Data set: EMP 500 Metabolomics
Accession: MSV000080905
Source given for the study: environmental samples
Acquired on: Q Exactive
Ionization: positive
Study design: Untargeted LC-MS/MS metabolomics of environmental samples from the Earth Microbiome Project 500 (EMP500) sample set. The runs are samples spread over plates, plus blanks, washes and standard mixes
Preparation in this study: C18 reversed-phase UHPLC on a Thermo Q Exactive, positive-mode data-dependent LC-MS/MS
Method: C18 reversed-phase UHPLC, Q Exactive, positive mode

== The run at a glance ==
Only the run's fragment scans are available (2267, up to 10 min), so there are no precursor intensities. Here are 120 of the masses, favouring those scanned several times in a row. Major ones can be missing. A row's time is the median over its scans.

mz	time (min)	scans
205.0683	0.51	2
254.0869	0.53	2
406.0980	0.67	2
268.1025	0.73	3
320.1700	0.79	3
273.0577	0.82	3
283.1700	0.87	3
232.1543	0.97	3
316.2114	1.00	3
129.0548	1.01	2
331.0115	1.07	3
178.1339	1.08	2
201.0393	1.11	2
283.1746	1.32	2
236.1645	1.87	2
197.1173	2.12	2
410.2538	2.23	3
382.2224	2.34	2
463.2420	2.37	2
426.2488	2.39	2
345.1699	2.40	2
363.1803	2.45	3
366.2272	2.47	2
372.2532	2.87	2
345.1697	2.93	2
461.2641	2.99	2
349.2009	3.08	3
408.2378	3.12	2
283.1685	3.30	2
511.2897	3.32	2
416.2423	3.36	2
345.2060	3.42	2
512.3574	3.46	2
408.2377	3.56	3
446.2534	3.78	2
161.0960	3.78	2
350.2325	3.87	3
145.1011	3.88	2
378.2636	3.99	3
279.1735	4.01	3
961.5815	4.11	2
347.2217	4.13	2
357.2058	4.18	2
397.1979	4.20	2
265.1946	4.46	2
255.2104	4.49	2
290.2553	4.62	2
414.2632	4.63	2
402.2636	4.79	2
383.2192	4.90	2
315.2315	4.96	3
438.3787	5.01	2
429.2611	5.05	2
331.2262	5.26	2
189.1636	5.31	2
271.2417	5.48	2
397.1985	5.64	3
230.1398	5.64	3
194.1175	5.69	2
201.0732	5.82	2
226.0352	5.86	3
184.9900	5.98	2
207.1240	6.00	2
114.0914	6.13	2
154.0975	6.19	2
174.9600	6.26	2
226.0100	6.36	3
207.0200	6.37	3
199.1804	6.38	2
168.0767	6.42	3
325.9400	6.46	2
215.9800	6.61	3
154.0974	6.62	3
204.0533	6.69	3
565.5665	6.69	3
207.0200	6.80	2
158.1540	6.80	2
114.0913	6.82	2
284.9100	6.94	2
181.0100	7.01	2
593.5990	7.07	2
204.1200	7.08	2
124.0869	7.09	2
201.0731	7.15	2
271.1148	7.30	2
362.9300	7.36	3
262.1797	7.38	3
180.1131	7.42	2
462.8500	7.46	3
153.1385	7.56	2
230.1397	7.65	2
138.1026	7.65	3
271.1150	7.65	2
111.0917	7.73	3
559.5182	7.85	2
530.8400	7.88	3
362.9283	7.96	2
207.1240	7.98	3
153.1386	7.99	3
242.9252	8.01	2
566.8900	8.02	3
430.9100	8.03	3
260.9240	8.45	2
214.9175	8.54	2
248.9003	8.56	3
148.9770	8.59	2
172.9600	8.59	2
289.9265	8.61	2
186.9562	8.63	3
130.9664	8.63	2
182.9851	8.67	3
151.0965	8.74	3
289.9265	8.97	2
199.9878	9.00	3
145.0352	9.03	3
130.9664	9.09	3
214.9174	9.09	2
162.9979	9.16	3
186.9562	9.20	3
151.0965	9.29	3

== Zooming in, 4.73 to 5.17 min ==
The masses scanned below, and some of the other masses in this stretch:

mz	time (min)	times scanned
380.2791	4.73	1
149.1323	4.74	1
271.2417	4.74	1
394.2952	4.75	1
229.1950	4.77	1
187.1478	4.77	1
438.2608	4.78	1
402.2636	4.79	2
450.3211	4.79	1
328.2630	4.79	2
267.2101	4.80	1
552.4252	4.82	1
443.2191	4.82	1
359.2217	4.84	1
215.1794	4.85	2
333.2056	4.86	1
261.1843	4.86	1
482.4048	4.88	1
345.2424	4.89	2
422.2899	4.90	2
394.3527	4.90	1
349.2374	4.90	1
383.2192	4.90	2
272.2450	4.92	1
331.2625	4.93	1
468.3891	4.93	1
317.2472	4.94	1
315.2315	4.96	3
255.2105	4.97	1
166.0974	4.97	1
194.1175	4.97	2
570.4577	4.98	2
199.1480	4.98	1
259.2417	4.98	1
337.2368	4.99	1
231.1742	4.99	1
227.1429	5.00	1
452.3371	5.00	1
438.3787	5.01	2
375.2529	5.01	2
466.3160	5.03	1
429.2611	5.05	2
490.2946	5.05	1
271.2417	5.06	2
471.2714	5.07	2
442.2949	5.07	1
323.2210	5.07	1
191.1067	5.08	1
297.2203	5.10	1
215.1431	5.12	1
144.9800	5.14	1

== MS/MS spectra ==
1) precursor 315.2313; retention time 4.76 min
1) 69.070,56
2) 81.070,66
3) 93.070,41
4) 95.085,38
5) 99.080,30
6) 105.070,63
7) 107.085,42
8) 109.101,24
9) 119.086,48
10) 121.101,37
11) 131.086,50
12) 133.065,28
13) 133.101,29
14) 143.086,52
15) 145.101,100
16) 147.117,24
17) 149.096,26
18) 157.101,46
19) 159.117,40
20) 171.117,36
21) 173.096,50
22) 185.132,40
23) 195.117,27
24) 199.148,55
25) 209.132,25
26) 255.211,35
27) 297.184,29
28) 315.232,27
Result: Ion formula C21H31O2+; adduct and structure open. (p = 1.00)

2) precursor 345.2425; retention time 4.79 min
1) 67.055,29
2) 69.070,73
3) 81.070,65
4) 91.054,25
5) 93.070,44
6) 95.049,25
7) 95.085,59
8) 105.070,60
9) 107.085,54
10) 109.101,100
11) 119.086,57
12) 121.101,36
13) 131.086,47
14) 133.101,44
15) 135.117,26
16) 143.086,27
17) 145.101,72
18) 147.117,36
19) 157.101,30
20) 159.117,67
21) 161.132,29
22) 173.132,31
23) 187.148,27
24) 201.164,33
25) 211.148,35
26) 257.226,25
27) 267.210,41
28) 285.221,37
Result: Level 3: related to the [M+H]+ ion of a known compound, CC1=CC(=O)C(=O)C(C)CC(CO)C(C)CC2C=C(C)C2CC1, with +C2H2 (+26.0157 Da). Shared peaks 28, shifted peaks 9. Formula C22H32O3, [M+H]+. Suggests C2H2 more (two carbons and a double bond). Treat the relationship as a lead only.

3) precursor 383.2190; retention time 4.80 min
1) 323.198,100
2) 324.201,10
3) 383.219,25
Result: C22H32NaO4+; most likely C22H32O4 as [M+Na]+. No structure assigned. (p = 0.98). Class: Prenol lipids.
Ranked candidates for C22H32O4 [M+Na]+:
  C=CC1(C)CC2=CCC3C(C)(C(=O)O)CCCC3(C)C2CC1OC(C)=O (19%)
  other (81%)

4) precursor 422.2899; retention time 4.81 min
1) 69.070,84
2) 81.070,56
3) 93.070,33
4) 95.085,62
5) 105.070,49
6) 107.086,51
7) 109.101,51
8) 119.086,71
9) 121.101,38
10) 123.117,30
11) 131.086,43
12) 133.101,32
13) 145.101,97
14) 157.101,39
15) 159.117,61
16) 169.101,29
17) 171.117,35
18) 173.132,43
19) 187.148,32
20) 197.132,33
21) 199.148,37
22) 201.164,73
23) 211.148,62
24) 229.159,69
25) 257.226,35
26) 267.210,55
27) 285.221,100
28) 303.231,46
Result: C24H40NO5+; most likely C24H36O5 as [M+NH4]+. No structure assigned. (p = 0.99)

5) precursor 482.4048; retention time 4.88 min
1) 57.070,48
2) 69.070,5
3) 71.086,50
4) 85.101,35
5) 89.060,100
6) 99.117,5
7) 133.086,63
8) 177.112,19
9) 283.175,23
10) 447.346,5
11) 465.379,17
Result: C25H56NO7+; most likely C25H52O7 as [M+NH4]+. No structure assigned. (p = 1.00) Class: Organooxygen compounds.

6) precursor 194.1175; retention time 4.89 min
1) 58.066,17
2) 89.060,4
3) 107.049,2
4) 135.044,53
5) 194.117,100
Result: C11H16NO2+; most likely C11H16NO2 as [M]+. No structure assigned. (p = 0.88).
Ranked candidates for C11H16NO2 [M]+:
  (4-carboxyphenyl)methyl-trimethylazanium, C[N+](C)(C)Cc1ccc(C(=O)O)cc1 (57%)
  (3-carboxyphenyl)methyl-trimethylazanium, C[N+](C)(C)Cc1cccc(C(=O)O)c1 (6%)
  other (37%)

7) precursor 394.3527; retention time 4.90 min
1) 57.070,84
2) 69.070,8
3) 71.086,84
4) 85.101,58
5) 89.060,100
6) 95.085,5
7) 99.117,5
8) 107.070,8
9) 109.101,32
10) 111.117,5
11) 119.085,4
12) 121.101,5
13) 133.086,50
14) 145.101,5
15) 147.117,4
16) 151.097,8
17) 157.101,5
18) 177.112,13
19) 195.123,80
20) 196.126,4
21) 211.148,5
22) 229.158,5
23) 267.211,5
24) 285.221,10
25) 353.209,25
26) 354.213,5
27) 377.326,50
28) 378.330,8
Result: C21H48NO5+; most likely C21H44O5 as [M+NH4]+. No structure assigned. (p = 0.96)

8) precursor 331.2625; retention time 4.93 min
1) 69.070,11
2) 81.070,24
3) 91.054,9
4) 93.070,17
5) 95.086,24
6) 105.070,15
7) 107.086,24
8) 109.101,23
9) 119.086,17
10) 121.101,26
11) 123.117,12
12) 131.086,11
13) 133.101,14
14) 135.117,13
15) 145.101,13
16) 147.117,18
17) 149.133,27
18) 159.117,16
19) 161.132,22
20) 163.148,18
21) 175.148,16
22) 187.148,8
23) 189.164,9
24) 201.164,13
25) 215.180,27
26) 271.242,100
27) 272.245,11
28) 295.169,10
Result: Ion formula C22H35O2+; adduct and structure open. (p = 1.00)

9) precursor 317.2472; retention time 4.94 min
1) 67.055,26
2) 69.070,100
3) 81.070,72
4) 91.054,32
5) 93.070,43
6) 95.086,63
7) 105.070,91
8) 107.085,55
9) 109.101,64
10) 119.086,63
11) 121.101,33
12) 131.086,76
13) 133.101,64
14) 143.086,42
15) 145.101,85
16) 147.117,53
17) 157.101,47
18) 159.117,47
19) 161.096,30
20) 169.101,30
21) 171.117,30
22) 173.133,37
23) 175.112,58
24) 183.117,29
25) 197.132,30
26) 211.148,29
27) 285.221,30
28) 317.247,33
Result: Ion formula C21H33O2+; adduct and structure open. (p = 1.00)

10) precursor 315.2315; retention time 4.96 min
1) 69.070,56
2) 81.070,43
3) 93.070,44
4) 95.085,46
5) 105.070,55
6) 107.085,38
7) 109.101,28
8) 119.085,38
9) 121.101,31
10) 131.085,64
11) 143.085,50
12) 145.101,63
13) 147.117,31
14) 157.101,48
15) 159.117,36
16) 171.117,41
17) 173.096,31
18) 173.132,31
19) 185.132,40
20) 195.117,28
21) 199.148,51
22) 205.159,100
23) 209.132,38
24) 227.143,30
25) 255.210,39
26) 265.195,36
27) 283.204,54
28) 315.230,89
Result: Ion formula C21H31O2+; adduct and structure open. (p = 1.00)

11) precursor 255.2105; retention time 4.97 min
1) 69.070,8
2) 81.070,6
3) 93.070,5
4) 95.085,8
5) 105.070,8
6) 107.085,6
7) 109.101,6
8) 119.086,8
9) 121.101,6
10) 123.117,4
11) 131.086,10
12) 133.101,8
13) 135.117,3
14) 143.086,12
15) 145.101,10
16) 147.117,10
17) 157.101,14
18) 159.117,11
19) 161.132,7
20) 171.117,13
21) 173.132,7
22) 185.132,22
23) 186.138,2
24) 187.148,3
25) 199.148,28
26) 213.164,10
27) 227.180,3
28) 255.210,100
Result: Ion formula C19H27+; adduct and structure open. (p = 0.99)

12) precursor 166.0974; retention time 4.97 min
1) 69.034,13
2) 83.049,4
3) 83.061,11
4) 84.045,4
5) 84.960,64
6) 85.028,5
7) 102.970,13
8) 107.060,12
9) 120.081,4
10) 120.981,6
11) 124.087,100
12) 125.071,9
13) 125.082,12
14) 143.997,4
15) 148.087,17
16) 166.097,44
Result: C8H12N3O+; most likely C8H11N3O as [M+H]+. No structure assigned. (p = 0.78)

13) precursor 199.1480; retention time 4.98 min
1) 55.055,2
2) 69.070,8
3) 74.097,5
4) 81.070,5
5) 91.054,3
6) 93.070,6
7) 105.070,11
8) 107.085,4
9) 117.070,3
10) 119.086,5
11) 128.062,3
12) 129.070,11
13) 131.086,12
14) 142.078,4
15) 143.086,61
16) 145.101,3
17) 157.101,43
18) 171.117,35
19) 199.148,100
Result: Ion formula C15H19+; adduct and structure open. (p = 1.00)

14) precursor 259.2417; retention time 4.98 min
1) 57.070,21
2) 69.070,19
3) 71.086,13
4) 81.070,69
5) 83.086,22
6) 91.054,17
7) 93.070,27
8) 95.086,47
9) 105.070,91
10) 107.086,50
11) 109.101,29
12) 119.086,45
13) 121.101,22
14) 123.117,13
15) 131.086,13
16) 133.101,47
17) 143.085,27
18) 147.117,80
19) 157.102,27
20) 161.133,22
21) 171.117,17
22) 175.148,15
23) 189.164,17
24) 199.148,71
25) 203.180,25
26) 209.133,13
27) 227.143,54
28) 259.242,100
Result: Ion formula C19H31+; adduct and structure open. (p = 1.00)

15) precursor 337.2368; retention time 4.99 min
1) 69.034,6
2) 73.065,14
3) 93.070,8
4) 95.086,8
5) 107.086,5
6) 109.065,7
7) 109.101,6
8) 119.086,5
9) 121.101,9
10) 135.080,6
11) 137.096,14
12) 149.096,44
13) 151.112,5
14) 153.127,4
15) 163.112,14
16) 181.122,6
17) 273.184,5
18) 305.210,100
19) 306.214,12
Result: C20H33O4+; most likely C20H32O4 as [M+H]+. No structure assigned. (p = 0.94)

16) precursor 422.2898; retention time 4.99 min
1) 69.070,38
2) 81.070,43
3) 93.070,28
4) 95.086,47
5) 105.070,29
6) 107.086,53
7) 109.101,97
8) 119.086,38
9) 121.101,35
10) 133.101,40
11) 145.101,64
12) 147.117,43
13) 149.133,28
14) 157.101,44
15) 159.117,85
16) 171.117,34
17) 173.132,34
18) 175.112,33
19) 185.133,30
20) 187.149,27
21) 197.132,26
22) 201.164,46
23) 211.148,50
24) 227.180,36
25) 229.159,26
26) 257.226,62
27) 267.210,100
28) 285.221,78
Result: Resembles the [M+NH4]+ spectrum of 12-Ketolithocholic acid (CC(CCC(=O)O)C1CCC2C3CCC4CC(O)CCC4(C)C3CC(=O)C12C, m/z 408.3108); the precursor differs by +O -H2. (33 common, 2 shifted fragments) Ion C24H40NO5+, neutral C24H36O5. The scaffold is a hypothesis.

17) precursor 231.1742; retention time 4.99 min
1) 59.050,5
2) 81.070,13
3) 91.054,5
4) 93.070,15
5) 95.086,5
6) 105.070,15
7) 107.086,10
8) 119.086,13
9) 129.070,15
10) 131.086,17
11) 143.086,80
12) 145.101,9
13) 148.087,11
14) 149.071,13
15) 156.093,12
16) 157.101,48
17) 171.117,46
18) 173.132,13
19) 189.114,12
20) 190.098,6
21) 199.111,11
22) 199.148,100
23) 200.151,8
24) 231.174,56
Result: Ion formula C16H23O+; adduct and structure open. (p = 1.00)

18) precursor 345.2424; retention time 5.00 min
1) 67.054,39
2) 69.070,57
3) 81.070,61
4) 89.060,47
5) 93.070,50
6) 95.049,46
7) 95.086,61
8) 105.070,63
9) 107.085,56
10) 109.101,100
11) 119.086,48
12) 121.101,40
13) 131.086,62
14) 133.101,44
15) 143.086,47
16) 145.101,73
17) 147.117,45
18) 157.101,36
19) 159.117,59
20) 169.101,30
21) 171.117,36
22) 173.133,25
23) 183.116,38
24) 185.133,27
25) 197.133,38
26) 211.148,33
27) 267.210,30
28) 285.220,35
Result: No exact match. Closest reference: FA 20:5;O ([M+H-H2O]+ 301.2162), shifted by +44.0262 (+C2H4O). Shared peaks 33, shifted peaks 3. Ion formula C22H33O3+. The link is tentative.

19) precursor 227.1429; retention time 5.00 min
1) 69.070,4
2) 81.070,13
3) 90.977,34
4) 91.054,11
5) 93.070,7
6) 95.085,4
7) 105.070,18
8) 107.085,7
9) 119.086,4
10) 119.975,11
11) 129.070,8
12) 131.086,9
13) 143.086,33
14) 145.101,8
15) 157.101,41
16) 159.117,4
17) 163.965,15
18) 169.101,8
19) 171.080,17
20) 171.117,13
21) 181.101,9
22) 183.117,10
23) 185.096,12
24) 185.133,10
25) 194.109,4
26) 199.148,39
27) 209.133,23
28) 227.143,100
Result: Ion formula C16H19O+; adduct and structure open. (p = 1.00)

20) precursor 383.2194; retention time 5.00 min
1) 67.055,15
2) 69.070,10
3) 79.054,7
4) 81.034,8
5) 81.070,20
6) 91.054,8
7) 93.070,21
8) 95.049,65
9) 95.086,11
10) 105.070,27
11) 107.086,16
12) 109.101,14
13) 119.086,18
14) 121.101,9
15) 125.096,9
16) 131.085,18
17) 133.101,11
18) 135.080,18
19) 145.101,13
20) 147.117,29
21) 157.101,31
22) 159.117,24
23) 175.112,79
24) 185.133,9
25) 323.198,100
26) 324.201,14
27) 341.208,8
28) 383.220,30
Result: C22H32NaO4+; most likely C22H32O4 as [M+Na]+. No structure assigned. (p = 0.93) Class: Prenol lipids.

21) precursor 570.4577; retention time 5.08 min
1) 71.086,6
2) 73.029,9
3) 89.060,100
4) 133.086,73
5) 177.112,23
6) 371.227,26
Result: C29H64NO9+; most likely C29H60O9 as [M+NH4]+. No structure assigned. (p = 0.95).
Ranked candidates for C29H60O9 [M+NH4]+:
  CCCCCCCCCCCC(C)OCCOCCOCCOCCOCCOCCOCCOCCO (26%)
  CCCCCCCCCCCCCOCCOCCOCCOCCOCCOCCOCCOCCO (14%)
  CCCCCCCCCCC(CC)OCCOCCOCCOCCOCCOCCOCCOCCO (in silico) (4%)
  CCCCCCC(CCCCCC)OCCOCCOCCOCCOCCOCCOCCOCCO (in silico) (3%)
  other (53%)

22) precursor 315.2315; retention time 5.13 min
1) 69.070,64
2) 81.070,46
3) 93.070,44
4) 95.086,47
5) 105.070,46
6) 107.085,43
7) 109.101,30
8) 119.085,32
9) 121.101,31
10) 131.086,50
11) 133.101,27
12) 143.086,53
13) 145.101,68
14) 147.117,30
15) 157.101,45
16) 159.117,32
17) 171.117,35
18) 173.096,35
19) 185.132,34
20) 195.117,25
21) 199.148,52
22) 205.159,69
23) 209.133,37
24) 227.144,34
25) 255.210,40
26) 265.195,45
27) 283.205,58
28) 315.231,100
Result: A weak lead: FA 20:5;O methyl ester, C21H32O3, [M+H-H2O]+. (p = 0.81)

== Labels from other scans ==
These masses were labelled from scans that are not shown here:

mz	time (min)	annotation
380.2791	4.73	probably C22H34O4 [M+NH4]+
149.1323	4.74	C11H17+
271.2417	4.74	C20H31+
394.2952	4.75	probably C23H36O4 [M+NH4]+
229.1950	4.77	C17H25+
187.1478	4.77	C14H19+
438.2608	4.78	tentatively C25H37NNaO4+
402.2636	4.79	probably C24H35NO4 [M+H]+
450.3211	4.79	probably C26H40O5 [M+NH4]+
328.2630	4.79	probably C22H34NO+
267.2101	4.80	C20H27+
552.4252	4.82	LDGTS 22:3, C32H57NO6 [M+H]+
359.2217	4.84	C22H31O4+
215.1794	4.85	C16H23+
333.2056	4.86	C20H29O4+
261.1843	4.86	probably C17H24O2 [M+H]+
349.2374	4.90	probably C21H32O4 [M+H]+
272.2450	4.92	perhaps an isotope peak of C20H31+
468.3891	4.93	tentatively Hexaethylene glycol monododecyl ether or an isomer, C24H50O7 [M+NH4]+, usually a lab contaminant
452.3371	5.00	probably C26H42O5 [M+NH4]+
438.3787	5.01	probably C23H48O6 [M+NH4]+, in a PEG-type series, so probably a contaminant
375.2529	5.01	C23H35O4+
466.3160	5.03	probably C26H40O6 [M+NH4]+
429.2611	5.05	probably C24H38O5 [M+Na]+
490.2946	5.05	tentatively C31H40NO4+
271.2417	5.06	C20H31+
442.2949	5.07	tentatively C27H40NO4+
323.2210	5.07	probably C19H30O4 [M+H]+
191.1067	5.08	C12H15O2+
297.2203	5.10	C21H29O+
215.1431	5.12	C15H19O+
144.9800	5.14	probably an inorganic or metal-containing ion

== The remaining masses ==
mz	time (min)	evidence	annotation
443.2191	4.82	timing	probably [M+K]+ of the molecule that gives 422.2899 (C24H36O5)
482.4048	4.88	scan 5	probably C25H52O7 [M+NH4]+, in a PEG-type series, so probably a contaminant
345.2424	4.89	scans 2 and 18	probably C22H32O3 [M+H]+
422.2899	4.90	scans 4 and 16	probably C24H36O5 [M+NH4]+
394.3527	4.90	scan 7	probably C21H44O5 [M+NH4]+, in a PEG-type series, so probably a contaminant
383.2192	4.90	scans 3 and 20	probably C22H32O4 [M+Na]+
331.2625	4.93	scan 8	C22H35O2+
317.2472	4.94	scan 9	C21H33O2+
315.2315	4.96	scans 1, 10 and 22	tentatively FA 20:5;O methyl ester, C21H32O3 [M+H-H2O]+
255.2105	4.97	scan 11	C19H27+
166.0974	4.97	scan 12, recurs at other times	probably C8H11N3O [M+H]+ (perhaps background, or a peak's tail)
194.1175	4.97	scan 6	probably C11H16NO2 [M]+
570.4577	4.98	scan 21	probably C29H60O9 [M+NH4]+, in a PEG-type series, so probably a contaminant
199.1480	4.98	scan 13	C15H19+
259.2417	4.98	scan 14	C19H31+
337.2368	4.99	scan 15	probably C20H32O4 [M+H]+
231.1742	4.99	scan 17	C16H23O+
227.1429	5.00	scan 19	C16H19O+
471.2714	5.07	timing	probably [M+Na]+ of the molecule that gives 466.3160 (C26H40O6)

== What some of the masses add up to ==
- At 4.90 min, 2 masses probably come from one molecule, C24H36O5: 422.2899 [M+NH4]+ and 443.2191 [M+K]+.
- At 5.03 min, 2 masses probably come from one molecule, C26H40O6: 466.3160 [M+NH4]+ and 471.2714 [M+Na]+.